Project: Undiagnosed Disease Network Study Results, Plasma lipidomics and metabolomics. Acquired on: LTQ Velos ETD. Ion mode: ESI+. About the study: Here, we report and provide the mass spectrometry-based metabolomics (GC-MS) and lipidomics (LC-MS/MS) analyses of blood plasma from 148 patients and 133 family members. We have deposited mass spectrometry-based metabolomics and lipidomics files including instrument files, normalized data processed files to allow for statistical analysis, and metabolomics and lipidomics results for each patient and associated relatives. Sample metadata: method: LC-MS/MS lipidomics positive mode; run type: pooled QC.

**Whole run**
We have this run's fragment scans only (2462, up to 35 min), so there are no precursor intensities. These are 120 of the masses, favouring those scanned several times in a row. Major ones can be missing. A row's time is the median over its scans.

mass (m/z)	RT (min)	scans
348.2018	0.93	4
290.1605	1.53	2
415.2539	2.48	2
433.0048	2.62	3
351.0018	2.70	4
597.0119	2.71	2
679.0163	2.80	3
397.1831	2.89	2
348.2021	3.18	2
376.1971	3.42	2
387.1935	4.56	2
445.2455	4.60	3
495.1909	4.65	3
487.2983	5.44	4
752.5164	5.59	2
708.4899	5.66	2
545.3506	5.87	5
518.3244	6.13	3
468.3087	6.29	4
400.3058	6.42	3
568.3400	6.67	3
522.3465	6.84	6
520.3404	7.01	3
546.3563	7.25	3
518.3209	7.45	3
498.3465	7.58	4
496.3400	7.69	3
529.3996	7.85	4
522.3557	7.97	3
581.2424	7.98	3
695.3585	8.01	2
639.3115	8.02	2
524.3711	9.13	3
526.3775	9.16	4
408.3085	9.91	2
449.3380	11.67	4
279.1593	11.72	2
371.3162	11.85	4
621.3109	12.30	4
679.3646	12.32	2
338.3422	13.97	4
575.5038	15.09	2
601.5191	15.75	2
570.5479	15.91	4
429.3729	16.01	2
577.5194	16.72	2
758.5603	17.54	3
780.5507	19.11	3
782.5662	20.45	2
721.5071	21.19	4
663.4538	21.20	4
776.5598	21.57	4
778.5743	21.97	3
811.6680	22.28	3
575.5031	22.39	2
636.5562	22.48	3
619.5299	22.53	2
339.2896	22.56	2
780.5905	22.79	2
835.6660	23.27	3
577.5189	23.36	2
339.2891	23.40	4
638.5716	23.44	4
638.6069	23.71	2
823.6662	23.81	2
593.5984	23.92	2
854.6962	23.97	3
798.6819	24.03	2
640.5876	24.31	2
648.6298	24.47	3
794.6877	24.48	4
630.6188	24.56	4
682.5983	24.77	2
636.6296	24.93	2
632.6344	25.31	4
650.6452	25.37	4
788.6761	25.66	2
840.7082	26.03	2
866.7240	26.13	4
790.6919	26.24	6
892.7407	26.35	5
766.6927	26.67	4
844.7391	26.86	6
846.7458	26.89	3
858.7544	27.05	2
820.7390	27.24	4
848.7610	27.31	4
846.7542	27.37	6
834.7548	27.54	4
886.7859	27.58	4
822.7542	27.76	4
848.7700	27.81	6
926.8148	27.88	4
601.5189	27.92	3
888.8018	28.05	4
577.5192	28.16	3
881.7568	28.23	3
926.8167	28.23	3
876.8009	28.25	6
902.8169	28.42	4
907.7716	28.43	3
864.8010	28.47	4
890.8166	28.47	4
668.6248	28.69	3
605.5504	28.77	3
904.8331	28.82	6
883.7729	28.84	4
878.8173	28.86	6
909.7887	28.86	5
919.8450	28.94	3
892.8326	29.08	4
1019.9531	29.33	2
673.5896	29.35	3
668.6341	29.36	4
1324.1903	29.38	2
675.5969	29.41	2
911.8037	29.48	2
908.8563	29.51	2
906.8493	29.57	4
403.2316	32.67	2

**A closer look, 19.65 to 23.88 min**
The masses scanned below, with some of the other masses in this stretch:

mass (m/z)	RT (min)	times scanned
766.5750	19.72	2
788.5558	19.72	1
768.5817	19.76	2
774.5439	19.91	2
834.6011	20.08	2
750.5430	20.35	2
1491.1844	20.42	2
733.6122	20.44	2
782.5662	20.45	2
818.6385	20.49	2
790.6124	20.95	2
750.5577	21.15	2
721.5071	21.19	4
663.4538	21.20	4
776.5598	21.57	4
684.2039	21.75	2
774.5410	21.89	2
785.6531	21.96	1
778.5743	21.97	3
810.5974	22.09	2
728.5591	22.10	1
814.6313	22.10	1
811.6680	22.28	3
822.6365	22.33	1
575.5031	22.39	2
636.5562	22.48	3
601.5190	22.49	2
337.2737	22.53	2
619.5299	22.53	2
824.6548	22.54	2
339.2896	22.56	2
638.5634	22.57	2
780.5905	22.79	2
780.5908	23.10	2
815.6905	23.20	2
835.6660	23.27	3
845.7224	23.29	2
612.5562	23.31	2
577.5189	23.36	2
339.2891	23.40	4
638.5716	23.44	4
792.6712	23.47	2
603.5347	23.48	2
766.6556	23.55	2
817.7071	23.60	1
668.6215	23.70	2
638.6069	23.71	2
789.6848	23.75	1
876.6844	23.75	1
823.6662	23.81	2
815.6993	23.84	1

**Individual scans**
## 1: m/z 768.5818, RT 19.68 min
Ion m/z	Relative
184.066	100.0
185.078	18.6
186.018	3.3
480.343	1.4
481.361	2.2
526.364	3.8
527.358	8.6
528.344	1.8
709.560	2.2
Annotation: Tentative composition C44H81NO7P+. What was isolated is the M+2 isotope of that ion.

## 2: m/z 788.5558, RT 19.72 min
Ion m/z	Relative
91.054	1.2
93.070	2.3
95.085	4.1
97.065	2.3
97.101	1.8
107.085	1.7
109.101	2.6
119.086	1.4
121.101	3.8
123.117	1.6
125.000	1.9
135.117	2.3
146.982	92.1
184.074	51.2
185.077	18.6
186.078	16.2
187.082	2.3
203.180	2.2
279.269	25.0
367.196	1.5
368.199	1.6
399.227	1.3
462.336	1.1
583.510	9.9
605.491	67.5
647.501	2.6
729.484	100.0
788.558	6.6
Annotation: Lipid PC O-36:5 (C44H80NO7P, [M+Na]+); chains and positions are not fixed.
Peak formulas, by exact mass:
  788.558 = precursor
  729.484 = C41H71NaO7P+ (C3H9N lost)
  583.510 = C39H67O3+
  279.269 = C19H35O+
  146.982 = C2H5NaO4P+
  95.085 = C7H11+

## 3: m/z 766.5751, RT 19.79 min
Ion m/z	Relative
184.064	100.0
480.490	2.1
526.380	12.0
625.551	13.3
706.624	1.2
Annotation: Appears at about the same time as scan 2, and together they fit one molecule, C44H80NO7P, as [M+Na]+ there and [M+H]+ here. The ion is then C44H81NO7P+.

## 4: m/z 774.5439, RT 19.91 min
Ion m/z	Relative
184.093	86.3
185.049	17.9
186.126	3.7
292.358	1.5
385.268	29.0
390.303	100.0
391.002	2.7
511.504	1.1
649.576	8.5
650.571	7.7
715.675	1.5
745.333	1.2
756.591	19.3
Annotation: Tentative composition C45H77NO7P+.

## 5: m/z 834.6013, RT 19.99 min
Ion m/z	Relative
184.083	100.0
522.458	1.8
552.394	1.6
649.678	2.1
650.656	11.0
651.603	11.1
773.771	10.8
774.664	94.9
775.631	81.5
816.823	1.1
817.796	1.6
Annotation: Tentative composition C48H85NO8P+.

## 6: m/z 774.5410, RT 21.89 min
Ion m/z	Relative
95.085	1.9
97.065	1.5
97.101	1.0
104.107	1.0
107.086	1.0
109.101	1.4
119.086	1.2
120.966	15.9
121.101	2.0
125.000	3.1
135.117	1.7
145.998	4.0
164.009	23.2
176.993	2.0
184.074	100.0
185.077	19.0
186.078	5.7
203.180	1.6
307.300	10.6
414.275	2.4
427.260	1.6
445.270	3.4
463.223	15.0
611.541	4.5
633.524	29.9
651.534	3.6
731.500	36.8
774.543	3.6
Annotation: Tentative composition C43H78NNaO7P+. Class: Glycerophospholipids. A better scan would help confirm this.
Peak formulas, by exact mass:
  774.543 = precursor
  731.500 = C41H73NaO7P+ (C2H5N lost)
  611.541 = C41H71O3+ (C2H7NNaO4P lost)
  463.223 = C23H37NaO6P+
  307.300 = C21H39O+
  164.009 = C2H8NNaO4P+

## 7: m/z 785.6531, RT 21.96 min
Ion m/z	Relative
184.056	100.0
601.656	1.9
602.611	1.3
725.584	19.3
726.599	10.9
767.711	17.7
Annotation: Tentative composition C45H90N2O6P+. Some main peaks are unassigned, so the spectrum may be mixed.

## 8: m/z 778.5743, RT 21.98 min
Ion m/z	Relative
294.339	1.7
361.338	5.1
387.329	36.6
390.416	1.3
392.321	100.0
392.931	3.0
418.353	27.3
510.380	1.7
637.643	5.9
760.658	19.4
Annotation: Tentative composition C45H81NO7P+. A better scan would help confirm this.

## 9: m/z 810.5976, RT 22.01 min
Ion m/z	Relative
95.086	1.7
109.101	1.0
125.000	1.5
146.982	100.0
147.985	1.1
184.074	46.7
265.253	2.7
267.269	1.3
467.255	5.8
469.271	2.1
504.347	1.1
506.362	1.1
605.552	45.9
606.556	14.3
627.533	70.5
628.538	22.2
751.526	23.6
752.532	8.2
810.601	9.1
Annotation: Composition C44H86NNaO8P+; not identified further. A better scan would help confirm this.
Peak formulas, by exact mass:
  810.601 = precursor
  751.526 = C41H77NaO8P+ (C3H9N lost)
  605.552 = C39H73O4+
  467.255 = C23H41NaO6P+
  146.982 = C2H5NaO4P+

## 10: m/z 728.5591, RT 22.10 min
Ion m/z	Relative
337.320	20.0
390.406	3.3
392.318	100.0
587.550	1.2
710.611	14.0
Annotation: Tentative composition C41H79NO7P+. A better scan would help confirm this.
Peak formulas, by exact mass:
  392.318 = C24H42NO3+

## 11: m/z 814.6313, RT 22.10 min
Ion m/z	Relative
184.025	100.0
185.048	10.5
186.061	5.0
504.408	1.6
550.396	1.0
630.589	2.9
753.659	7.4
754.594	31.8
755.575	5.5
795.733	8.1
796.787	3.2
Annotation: Tentative composition C46H89NO8P+. A better scan would help confirm this.
Peak formulas, by exact mass:
  185.048 = C11H7NO2+•
  184.025 = C7H6NO5+

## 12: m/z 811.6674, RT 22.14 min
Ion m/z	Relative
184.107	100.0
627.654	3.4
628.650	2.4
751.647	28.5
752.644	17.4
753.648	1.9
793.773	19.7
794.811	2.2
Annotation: Tentative composition C47H92N2O6P+. A better scan would help confirm this. Some main peaks are unassigned, so the spectrum may be mixed.

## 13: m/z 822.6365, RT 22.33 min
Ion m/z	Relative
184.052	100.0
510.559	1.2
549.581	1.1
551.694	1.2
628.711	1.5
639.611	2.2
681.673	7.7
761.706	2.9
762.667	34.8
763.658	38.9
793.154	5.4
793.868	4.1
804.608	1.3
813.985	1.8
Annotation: Ion C48H89NO7P+, likely [M+H]+ of C48H88NO7P; structure open. A better scan would help confirm this.

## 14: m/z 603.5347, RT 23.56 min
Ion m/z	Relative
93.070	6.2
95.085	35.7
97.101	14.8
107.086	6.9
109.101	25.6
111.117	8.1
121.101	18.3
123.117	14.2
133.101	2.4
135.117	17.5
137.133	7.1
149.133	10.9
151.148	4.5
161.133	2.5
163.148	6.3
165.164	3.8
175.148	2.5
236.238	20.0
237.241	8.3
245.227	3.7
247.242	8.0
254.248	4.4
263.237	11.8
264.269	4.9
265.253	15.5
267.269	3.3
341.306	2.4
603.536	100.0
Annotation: Ion C39H71O4+, likely [M+H-H2O]+ of C39H72O5; structure open. Class: Glycerolipids.
Peak formulas, by exact mass:
  603.536 = precursor
  341.306 = C21H41O3+
  267.269 = C18H35O+
  265.253 = C18H33O+
  263.237 = C18H31O+
  247.242 = C18H31+
  245.227 = C18H29+
  175.148 = C13H19+
  165.164 = C12H21+
  163.148 = C12H19+
  161.133 = C12H17+
  151.148 = C11H19+
  149.133 = C11H17+
  137.133 = C10H17+
  135.117 = C10H15+
  133.101 = C10H13+
  123.117 = C9H15+
  121.101 = C9H13+
  111.117 = C8H15+
  109.101 = C8H13+
  107.086 = C8H11+
  97.101 = C7H13+
  95.085 = C7H11+
  93.070 = C7H9+

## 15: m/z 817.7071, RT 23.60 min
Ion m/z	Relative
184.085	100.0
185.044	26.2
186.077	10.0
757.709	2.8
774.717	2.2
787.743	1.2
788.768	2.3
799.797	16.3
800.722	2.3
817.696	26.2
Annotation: Tentative composition C47H96N2O6P+. What was isolated is the M+2 isotope of that ion.

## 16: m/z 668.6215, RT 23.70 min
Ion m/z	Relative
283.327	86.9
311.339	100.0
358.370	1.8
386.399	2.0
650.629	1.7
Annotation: Tentative composition C41H82NO5+. A better scan would help confirm this. Some main peaks are unassigned, so the spectrum may be mixed.

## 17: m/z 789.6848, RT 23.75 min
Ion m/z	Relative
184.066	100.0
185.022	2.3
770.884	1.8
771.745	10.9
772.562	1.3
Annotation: A weak lead: SM 40:0;O2, C45H93N2O6P, [M+H]+.

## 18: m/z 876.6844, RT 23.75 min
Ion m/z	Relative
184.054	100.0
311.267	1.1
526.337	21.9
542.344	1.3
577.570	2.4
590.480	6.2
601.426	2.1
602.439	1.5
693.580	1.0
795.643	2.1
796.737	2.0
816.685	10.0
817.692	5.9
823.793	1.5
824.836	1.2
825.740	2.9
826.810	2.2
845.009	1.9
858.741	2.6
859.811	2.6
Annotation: Tentative composition C52H95NO7P+. A better scan would help confirm this.

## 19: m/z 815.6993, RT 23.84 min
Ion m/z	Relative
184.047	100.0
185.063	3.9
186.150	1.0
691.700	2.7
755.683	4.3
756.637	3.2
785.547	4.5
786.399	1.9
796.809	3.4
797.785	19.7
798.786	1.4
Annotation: Tentative composition C47H96N2O6P+.

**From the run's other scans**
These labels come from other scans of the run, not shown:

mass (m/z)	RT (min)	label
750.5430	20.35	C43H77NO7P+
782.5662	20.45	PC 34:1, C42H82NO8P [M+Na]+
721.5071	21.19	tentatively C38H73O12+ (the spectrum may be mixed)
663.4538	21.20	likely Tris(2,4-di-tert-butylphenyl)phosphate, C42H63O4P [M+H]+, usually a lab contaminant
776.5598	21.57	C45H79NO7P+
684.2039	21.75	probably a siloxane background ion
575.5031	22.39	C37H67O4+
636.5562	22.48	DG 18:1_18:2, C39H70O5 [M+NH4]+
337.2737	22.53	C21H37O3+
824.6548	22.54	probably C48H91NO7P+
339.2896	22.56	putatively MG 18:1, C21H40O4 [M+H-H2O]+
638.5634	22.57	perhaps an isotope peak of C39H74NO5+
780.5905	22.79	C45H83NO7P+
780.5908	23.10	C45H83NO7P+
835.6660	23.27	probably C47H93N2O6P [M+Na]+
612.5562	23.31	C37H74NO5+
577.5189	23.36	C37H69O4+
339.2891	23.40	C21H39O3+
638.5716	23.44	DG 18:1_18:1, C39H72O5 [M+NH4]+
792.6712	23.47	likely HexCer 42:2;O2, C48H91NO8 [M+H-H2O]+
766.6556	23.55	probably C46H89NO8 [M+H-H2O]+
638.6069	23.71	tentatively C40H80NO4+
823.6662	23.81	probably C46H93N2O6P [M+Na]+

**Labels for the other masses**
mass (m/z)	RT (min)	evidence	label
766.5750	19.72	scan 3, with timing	probably [M+H]+ of the molecule that gives 788.5558 (PC O-36:5)
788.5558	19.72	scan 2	PC O-36:5, C44H80NO7P [M+Na]+
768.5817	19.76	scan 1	perhaps an isotope peak of C44H81NO7P+
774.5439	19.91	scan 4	tentatively C45H77NO7P+
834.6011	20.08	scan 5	tentatively C48H85NO8P+
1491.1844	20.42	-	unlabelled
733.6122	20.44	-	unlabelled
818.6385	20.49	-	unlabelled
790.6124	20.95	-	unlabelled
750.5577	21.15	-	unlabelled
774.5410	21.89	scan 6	tentatively C43H78NNaO7P+
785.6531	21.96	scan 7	tentatively C45H90N2O6P+ (the spectrum may be mixed)
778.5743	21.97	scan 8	tentatively C45H81NO7P+
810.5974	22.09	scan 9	probably C44H86NNaO8P+
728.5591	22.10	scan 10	tentatively C41H79NO7P+
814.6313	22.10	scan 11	tentatively C46H89NO8P+
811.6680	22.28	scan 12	tentatively C47H92N2O6P+ (the spectrum may be mixed)
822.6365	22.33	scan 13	probably C48H88NO7P [M+H]+
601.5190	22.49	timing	probably [M+H-H2O]+ of the molecule that gives 636.5562 (DG 18:1_18:2)
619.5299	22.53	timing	probably [M+H]+ of the molecule that gives 636.5562 (DG 18:1_18:2)
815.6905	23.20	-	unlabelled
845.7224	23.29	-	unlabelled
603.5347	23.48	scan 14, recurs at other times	probably C39H72O5 [M+H-H2O]+ (perhaps background, or a peak's tail)
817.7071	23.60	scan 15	perhaps an isotope peak of C47H96N2O6P+
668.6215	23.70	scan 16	tentatively C41H82NO5+ (the spectrum may be mixed)
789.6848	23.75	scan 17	tentatively SM 40:0;O2, C45H93N2O6P [M+H]+
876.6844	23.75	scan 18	tentatively C52H95NO7P+
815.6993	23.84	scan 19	tentatively C47H96N2O6P+

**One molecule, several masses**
- At 19.72 min, 2 masses probably come from one molecule, PC O-36:5 (C44H80NO7P): 788.5558 [M+Na]+ and 766.5750 [M+H]+.
- At 22.48 min, 3 masses probably come from one molecule, DG 18:1_18:2 (C39H70O5): 636.5562 [M+NH4]+, 619.5299 [M+H]+ and 601.5190 [M+H-H2O]+.